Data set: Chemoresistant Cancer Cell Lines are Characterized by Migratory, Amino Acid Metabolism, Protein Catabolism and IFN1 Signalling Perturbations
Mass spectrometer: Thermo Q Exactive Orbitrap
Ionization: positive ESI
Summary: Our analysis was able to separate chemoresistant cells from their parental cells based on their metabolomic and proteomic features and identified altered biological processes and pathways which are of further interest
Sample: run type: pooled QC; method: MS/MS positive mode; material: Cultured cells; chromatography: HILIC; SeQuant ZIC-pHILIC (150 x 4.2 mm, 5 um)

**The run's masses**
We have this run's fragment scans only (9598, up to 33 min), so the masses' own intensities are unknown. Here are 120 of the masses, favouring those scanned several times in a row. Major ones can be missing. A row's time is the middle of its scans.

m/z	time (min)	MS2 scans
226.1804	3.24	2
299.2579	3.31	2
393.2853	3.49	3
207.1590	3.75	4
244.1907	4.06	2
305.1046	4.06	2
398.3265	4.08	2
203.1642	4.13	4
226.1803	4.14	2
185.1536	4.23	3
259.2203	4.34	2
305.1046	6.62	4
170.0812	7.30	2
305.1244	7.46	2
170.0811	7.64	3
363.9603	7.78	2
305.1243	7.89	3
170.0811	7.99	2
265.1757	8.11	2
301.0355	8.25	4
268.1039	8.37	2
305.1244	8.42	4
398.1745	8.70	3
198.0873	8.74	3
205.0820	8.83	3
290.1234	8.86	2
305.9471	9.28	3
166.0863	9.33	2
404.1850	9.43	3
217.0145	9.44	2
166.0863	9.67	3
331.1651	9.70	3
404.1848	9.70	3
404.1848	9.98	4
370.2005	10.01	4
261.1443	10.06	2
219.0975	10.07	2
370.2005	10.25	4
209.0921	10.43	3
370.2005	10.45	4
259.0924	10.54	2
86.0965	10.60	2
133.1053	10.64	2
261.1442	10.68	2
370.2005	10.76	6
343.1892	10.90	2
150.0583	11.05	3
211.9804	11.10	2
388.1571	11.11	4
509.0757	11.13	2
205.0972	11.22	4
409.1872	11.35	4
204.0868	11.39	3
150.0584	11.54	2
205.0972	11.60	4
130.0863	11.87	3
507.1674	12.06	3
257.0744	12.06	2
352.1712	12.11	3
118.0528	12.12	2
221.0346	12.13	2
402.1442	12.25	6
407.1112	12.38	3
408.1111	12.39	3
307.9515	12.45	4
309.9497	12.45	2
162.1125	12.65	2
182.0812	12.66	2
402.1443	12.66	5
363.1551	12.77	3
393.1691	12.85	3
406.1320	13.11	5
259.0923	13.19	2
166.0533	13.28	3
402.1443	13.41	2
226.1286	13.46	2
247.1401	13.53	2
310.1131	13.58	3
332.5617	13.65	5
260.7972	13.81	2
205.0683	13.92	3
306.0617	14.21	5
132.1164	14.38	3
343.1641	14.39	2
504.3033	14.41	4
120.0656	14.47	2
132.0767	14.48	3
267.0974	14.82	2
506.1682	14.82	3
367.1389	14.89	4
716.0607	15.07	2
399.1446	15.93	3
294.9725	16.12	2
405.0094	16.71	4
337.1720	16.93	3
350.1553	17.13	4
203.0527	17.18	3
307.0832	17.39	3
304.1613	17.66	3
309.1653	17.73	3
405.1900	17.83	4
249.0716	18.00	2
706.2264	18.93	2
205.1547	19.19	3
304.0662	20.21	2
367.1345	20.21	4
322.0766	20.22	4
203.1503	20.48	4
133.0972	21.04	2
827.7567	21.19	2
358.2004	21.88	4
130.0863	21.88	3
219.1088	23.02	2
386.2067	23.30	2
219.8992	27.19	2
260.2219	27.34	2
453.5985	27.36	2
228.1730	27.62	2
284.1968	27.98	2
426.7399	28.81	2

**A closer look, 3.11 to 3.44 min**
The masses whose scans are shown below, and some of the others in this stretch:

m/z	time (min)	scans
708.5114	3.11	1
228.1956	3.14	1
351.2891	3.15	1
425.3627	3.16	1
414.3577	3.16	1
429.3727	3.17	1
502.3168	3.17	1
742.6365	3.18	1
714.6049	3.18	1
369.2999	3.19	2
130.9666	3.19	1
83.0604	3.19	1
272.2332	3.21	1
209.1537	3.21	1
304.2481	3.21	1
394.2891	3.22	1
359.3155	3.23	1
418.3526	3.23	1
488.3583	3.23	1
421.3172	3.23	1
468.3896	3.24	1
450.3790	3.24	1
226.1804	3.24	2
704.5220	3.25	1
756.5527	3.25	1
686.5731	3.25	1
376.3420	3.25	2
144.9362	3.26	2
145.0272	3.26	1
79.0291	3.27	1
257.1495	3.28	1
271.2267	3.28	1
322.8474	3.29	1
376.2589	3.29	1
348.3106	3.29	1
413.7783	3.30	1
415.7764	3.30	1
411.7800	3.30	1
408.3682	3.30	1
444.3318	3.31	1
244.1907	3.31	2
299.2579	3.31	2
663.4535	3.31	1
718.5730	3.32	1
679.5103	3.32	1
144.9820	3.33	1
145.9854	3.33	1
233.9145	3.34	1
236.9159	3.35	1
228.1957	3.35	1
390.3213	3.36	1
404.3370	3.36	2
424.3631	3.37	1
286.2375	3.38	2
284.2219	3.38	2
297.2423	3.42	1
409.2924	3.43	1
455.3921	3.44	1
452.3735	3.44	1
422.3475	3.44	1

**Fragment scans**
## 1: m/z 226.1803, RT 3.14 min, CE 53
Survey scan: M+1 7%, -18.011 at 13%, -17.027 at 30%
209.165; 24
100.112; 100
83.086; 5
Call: Assigned ions: 100.112 C6H14N+, 83.086 C6H11+. Best ion formula, uncertain: C13H24NO2+.

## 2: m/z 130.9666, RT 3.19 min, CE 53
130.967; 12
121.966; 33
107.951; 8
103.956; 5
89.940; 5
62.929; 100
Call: Likely copper adduct ion: CuC3H4N2+.

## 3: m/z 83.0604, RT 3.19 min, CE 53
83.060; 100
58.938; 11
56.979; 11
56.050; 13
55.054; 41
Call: Losses from the precursor: HCN to 56.050. C4H7N2+; most likely C4H6N2 as [M+H]+. No structure assigned.

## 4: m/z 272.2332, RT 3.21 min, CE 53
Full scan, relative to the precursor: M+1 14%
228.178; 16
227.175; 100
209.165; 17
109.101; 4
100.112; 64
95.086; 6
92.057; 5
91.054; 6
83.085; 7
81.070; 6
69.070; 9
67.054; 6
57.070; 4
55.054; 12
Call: Losses from the precursor: C2H7N to 227.175. Candidate ion formulas, none certain: C14H30N3O2+, score 0.64. Top candidate: [M+H]+ of C14H29N3O2. If C14H30N3O2+: fragment formulas: 227.175 C12H23N2O2+, 209.165 C12H21N2O+, 100.112 C6H14N+. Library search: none.

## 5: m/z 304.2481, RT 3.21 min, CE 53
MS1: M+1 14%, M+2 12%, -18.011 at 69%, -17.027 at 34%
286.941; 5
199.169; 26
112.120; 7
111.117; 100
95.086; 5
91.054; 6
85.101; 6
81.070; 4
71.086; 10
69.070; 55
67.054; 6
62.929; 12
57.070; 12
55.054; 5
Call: Fragment formulas: 111.117 C8H15+, 69.070 C5H9+. [M+NH4]+ of C16H30O4, probably 2,2,4-Trimethyl-1,3-pentadienol diisobutyrate, CC(C)C(=O)OCC(C)(C)C(OC(=O)C(C)C)C(C)C.
Ranked candidates for C16H30O4 [M+NH4]+:
  2,2,4-Trimethyl-1,3-pentadienol diisobutyrate, CC(C)C(=O)OCC(C)(C)C(OC(=O)C(C)C)C(C)C, p=0.79
  (3-butanoyloxy-2,2,4-trimethylpentyl) butanoate, CCCC(=O)OCC(C)(C)C(OC(=O)CCC)C(C)C, p=0.04
  none of these, p=0.17

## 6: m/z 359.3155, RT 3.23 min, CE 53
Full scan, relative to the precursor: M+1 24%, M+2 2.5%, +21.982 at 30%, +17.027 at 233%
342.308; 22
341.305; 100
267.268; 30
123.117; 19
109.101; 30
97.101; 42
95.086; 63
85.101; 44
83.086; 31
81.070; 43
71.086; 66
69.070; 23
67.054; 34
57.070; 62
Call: C21H43O4+; most likely C21H42O4 as [M+H]+. No structure assigned.

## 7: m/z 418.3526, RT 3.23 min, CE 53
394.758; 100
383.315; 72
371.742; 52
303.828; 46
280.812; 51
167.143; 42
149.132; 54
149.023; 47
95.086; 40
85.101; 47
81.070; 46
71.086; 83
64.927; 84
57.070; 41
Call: Losses from the precursor: H2O + NH3 to 383.315. By mass alone: 167.143 C11H19O+, 149.132 C11H17+, 85.101 C6H13+, 81.070 C6H9+, 71.086 C5H11+. No formula scored well. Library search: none. The spectrum may be mixed.

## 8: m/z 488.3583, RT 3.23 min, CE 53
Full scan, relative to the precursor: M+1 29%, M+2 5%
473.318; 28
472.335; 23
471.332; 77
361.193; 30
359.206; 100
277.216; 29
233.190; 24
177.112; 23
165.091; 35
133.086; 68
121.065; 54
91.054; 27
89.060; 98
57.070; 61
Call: Losses from the precursor: NH3 to 471.332. Assigned product ions: 471.332 C26H47O7+, 359.206 C18H31O7+. [M+NH4]+ of C26H46O7, probably CC(C)(C)CC(C)(C)c1ccc(OCCOCCOCCOCCOCCOCCO)cc1.
Ranked candidates for C26H46O7 [M+NH4]+:
  CC(C)(C)CC(C)(C)c1ccc(OCCOCCOCCOCCOCCOCCO)cc1, p=0.75
  none of these, p=0.25

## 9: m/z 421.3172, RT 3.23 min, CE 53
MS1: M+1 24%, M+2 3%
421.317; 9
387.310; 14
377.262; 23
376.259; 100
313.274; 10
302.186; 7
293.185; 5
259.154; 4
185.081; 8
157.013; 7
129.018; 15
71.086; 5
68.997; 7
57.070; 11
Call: Losses from the precursor: C2H7N to 376.259. By mass alone: 157.013 C6H5O5+, 129.018 C5H5O4+, 71.086 C5H11+, 57.070 C4H9+. Candidate ion formulas, none certain: C23H41N4O3+, score 0.32. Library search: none.

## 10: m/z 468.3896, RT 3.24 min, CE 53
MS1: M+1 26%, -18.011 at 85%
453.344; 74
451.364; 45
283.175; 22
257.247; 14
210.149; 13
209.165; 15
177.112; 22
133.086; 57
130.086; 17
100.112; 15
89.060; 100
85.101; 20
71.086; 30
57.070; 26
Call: Losses from the precursor: NH3 to 451.364. Peaks explained: 451.364 C24H51O7+, 283.175 C12H27O7+, 71.086 C5H11+, 57.070 C4H9+. [M+NH4]+ of C24H50O7; a weak lead is Hexaethylene glycol monododecyl ether, CCCCCCCCCCCCOCCOCCOCCOCCOCCOCCO or something close to it.
Ranked candidates for C24H50O7 [M+NH4]+:
  Hexaethylene glycol monododecyl ether, CCCCCCCCCCCCOCCOCCOCCOCCOCCOCCO, p=0.40
  CCCCCCCC(CCCC)OCCOCCOCCOCCOCCOCCO, p=0.04
  CCCCCCCCCCCCC(O)COCCOCCOCCOCCOCCO, p=0.03
  none of these, p=0.53

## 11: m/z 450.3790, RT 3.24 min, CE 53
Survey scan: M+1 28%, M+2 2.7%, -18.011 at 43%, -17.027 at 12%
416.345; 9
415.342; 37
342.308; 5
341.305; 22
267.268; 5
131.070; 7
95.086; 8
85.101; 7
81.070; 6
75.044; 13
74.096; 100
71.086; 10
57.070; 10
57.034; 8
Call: Losses from the precursor: H2O + NH3 to 415.342. Best ion formula, uncertain: C24H52NO6+. Another ion of the same compound would help confirm this.

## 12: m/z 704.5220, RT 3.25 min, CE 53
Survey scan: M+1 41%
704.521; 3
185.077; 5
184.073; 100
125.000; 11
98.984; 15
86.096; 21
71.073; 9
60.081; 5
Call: Fragments: 184.073 C5H15NO4P+, 125.000 C2H6O4P+, 98.984 H4O4P+, 86.096 C5H12N+. PC 30:1, C38H74NO8P, [M+H]+; phosphatidylcholine by its class-specific fragments.

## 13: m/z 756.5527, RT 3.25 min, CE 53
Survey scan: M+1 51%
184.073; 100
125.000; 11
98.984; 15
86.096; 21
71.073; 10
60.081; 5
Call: Fragments: 184.073 C5H15NO4P+, 125.000 C2H6O4P+, 98.984 H4O4P+, 86.096 C5H12N+. Lipid: PC 34:3 (C42H78NO8P, [M+H]+).

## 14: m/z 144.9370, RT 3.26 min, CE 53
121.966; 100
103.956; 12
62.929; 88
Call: Likely inorganic or metal-containing ion. The spectrum may be mixed.

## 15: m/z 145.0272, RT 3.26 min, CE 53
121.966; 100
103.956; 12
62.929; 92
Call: Likely inorganic or metal-containing ion. The spectrum may be mixed.

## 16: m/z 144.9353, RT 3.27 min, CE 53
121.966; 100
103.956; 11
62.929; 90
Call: Likely inorganic or metal-containing ion. The spectrum may be mixed.

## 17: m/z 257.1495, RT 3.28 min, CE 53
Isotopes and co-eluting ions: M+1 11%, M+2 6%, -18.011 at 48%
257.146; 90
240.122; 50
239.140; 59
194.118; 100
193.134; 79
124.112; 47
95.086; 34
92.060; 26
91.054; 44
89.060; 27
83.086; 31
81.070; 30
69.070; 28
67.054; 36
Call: Losses from the precursor: CH2O2 + H2O to 193.134. By mass alone: 124.112 C8H14N+, 95.086 C7H11+, 91.054 C7H7+, 83.086 C6H11+, 67.054 C5H7+. Commonly read as 91.054 (benzyl or tropylium), though other structures fit. No formula scored well. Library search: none.

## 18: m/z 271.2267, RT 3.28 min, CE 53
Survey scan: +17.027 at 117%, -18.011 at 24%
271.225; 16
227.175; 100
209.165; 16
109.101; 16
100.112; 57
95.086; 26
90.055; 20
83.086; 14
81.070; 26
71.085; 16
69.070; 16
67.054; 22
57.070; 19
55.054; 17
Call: Fragment formulas: 95.086 C7H11+, 81.070 C6H9+. C16H31O3+; most likely C16H30O3 as [M+H]+. No structure assigned.

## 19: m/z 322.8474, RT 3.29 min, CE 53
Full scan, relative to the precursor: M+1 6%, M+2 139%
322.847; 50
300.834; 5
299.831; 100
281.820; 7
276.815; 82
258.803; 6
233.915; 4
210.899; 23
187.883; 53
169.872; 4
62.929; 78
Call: Likely inorganic or metal-containing ion.

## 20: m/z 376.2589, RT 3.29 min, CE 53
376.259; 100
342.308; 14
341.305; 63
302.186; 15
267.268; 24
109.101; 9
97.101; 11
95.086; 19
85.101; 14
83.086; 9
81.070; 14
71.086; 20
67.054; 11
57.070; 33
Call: Best ion formula, uncertain: C21H34N3O3+. The call may need more than this one scan. The spectrum may be mixed.
Ranked candidates for C21H33N3O3 [M+H]+:
  CC(C)(C)C(=O)Nc1cc(NC(=O)C(C)(C)C)cc(NC(=O)C(C)(C)C)c1, p=0.33
  CC(C)CC(=O)Nc1cc(NC(=O)C(C)(C)C)cc(NC(=O)C(C)(C)C)c1, p=0.03
  none of these, p=0.64

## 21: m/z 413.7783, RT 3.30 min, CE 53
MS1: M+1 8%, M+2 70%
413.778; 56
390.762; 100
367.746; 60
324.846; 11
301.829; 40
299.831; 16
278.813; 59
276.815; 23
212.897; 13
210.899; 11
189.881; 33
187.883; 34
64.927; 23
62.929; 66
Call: Likely inorganic or metal-containing ion.

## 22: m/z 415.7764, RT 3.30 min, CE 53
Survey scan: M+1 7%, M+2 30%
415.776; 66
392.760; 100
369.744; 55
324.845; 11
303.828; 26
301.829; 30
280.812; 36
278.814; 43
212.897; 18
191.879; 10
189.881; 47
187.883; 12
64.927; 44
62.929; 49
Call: Likely inorganic or metal-containing ion.

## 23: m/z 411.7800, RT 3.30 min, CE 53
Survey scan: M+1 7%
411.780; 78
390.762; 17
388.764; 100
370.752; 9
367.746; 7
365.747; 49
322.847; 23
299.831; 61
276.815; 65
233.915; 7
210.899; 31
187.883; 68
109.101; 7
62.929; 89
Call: Likely inorganic or metal-containing ion.

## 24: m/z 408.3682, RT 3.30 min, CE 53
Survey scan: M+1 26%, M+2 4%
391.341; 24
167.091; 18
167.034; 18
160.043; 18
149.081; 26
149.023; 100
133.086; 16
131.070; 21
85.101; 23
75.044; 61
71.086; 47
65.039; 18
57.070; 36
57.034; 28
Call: Losses from the precursor: NH3 to 391.341. Assigned ions: 75.044 C3H7O2+, 71.086 C5H11+, 57.070 C4H9+. Composition C22H50NO5+; not identified further.

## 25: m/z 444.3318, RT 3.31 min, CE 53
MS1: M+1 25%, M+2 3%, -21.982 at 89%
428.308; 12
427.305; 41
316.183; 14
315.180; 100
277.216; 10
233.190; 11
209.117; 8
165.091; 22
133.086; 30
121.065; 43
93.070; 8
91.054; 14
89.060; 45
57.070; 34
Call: Assigned product ions: 427.305 C24H43O6+, 315.180 C16H27O6+, 165.091 C10H13O2+, 121.065 C8H9O+, 91.054 C7H7+, 57.070 C4H9+. Composition C24H46NO6+; not identified further.

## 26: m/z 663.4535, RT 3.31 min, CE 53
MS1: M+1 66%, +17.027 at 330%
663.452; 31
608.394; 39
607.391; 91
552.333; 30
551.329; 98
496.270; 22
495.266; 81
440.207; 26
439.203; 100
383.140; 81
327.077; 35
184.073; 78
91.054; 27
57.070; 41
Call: Losses from the precursor: C4H8 to 607.391. By mass alone: 91.054 C7H7+, 57.070 C4H9+. Commonly read as 91.054 (benzyl or tropylium), though other structures fit. No formula scored well. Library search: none.

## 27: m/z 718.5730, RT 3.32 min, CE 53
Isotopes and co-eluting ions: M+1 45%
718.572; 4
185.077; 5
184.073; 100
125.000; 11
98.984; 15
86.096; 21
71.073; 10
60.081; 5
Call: Assigned product ions: 184.073 C5H15NO4P+, 125.000 C2H6O4P+, 98.984 H4O4P+, 86.096 C5H12N+, 60.081 C3H10N+. Lipid: PC O-32:1 (C40H80NO7P, [M+H]+).

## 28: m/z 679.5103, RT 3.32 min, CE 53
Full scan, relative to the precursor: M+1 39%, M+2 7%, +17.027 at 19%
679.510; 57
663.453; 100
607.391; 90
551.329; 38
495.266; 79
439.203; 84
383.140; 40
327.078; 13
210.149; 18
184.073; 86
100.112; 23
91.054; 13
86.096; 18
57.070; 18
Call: By mass alone: 100.112 C6H14N+, 91.054 C7H7+, 86.096 C5H12N+, 57.070 C4H9+. No formula scored well. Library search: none.

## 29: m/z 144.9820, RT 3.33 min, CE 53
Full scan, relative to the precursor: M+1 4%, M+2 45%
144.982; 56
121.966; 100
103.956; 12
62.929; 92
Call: Likely inorganic or metal-containing ion.

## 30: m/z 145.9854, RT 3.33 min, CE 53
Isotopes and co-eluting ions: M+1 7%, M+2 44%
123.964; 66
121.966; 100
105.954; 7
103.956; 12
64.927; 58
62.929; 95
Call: Likely inorganic or metal-containing ion.

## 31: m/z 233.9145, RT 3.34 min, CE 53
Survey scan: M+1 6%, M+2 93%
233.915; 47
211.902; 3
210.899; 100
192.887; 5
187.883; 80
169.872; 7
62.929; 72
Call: Likely inorganic or metal-containing ion.

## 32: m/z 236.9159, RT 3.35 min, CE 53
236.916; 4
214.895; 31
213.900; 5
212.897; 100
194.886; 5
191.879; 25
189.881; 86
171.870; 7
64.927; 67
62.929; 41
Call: Likely inorganic or metal-containing ion.

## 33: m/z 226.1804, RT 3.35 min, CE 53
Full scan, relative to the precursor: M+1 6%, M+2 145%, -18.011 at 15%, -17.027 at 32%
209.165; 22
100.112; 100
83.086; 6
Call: Fragments: 100.112 C6H14N+, 83.086 C6H11+. Best ion formula, uncertain: C13H24NO2+.

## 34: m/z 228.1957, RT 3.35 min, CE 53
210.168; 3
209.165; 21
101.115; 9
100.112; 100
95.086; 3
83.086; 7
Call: Best ion formula, uncertain: C13H26NO2+. The call may need more than this one scan. The spectrum may be mixed.
Ranked candidates for C13H25NO2 [M+H]+:
  13-aminotridec-8-enoic acid, NCCCCC=CCCCCCCC(=O)O, p=0.46
  none of these, p=0.54

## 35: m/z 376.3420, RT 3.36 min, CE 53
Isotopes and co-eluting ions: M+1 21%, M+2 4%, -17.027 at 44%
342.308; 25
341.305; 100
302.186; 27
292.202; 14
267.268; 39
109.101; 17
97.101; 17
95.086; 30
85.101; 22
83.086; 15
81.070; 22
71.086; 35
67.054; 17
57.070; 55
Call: Fragments: 341.305 C21H41O3+, 267.268 C18H35O+, 95.086 C7H11+, 71.086 C5H11+. [M+NH4]+ of C21H42O4. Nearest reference: MG 18:0; the fit is partial.

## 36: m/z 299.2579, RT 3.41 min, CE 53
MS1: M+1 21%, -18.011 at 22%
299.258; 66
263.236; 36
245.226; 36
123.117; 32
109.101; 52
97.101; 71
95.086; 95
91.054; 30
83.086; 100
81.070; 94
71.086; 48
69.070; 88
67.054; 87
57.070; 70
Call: Assigned ions: 95.086 C7H11+, 83.086 C6H11+, 81.070 C6H9+. Composition C18H35O3+; not identified further.

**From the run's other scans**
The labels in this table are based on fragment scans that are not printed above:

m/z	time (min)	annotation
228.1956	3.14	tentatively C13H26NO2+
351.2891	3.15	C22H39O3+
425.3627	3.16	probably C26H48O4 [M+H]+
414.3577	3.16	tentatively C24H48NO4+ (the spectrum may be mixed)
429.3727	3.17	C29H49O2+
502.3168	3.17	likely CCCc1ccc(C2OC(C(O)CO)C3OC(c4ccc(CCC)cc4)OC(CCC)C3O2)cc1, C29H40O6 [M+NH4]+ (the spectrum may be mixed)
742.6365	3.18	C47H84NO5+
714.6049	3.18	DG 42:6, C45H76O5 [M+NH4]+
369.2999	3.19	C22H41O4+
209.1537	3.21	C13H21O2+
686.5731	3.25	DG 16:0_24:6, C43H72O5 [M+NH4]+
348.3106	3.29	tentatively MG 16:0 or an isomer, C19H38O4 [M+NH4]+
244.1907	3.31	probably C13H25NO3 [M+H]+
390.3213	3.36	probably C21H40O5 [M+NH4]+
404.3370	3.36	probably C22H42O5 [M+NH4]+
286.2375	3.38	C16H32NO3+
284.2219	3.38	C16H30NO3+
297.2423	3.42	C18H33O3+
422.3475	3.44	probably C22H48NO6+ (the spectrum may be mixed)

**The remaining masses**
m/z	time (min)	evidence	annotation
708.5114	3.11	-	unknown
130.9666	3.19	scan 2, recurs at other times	probably a copper adduct ion (perhaps background, or a peak's tail)
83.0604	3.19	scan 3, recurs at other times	probably C4H6N2 [M+H]+ (perhaps background, or a peak's tail)
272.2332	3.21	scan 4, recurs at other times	unknown (perhaps background, or a peak's tail)
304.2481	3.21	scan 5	likely 2,2,4-Trimethyl-1,3-pentadienol diisobutyrate, C16H30O4 [M+NH4]+, usually a lab contaminant
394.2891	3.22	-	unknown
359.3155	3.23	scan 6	probably C21H42O4 [M+H]+
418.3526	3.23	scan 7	unknown
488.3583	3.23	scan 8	likely CC(C)(C)CC(C)(C)c1ccc(OCCOCCOCCOCCOCCOCCO)cc1, C26H46O7 [M+NH4]+, usually a lab contaminant
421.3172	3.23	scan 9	unknown
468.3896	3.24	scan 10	tentatively Hexaethylene glycol monododecyl ether or an isomer, C24H50O7 [M+NH4]+, usually a lab contaminant
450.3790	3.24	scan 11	tentatively C24H52NO6+
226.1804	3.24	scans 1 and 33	tentatively C13H24NO2+
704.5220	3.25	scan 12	PC 30:1, C38H74NO8P [M+H]+
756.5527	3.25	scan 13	PC 34:3, C42H78NO8P [M+H]+
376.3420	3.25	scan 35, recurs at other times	tentatively MG 18:0 or an isomer, C21H42O4 [M+NH4]+ (perhaps background, or a peak's tail)
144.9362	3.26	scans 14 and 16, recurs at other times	probably an inorganic or metal-containing ion (perhaps background, or a peak's tail)
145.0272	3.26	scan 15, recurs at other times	probably an inorganic or metal-containing ion (perhaps background, or a peak's tail)
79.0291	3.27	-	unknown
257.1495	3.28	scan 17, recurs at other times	unknown (perhaps background, or a peak's tail)
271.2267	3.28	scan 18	probably C16H30O3 [M+H]+
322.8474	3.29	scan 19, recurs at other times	probably an inorganic or metal-containing ion (perhaps background, or a peak's tail)
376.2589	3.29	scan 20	tentatively C21H34N3O3+ (the spectrum may be mixed)
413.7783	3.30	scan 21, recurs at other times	probably an inorganic or metal-containing ion (perhaps background, or a peak's tail)
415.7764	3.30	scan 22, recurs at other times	probably an inorganic or metal-containing ion (perhaps background, or a peak's tail)
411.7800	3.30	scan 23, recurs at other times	probably an inorganic or metal-containing ion (perhaps background, or a peak's tail)
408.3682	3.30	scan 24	C22H50NO5+
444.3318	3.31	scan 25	C24H46NO6+
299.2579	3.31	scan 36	C18H35O3+
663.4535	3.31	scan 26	unknown
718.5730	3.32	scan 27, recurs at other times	PC O-32:1, C40H80NO7P [M+H]+ (perhaps background, or a peak's tail)
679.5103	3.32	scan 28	unknown
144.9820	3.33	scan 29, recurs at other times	probably an inorganic or metal-containing ion (perhaps background, or a peak's tail)
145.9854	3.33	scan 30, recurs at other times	probably an inorganic or metal-containing ion (perhaps background, or a peak's tail)
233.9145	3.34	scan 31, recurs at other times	probably an inorganic or metal-containing ion (perhaps background, or a peak's tail)
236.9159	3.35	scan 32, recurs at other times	probably an inorganic or metal-containing ion (perhaps background, or a peak's tail)
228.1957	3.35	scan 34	tentatively C13H26NO2+ (the spectrum may be mixed)
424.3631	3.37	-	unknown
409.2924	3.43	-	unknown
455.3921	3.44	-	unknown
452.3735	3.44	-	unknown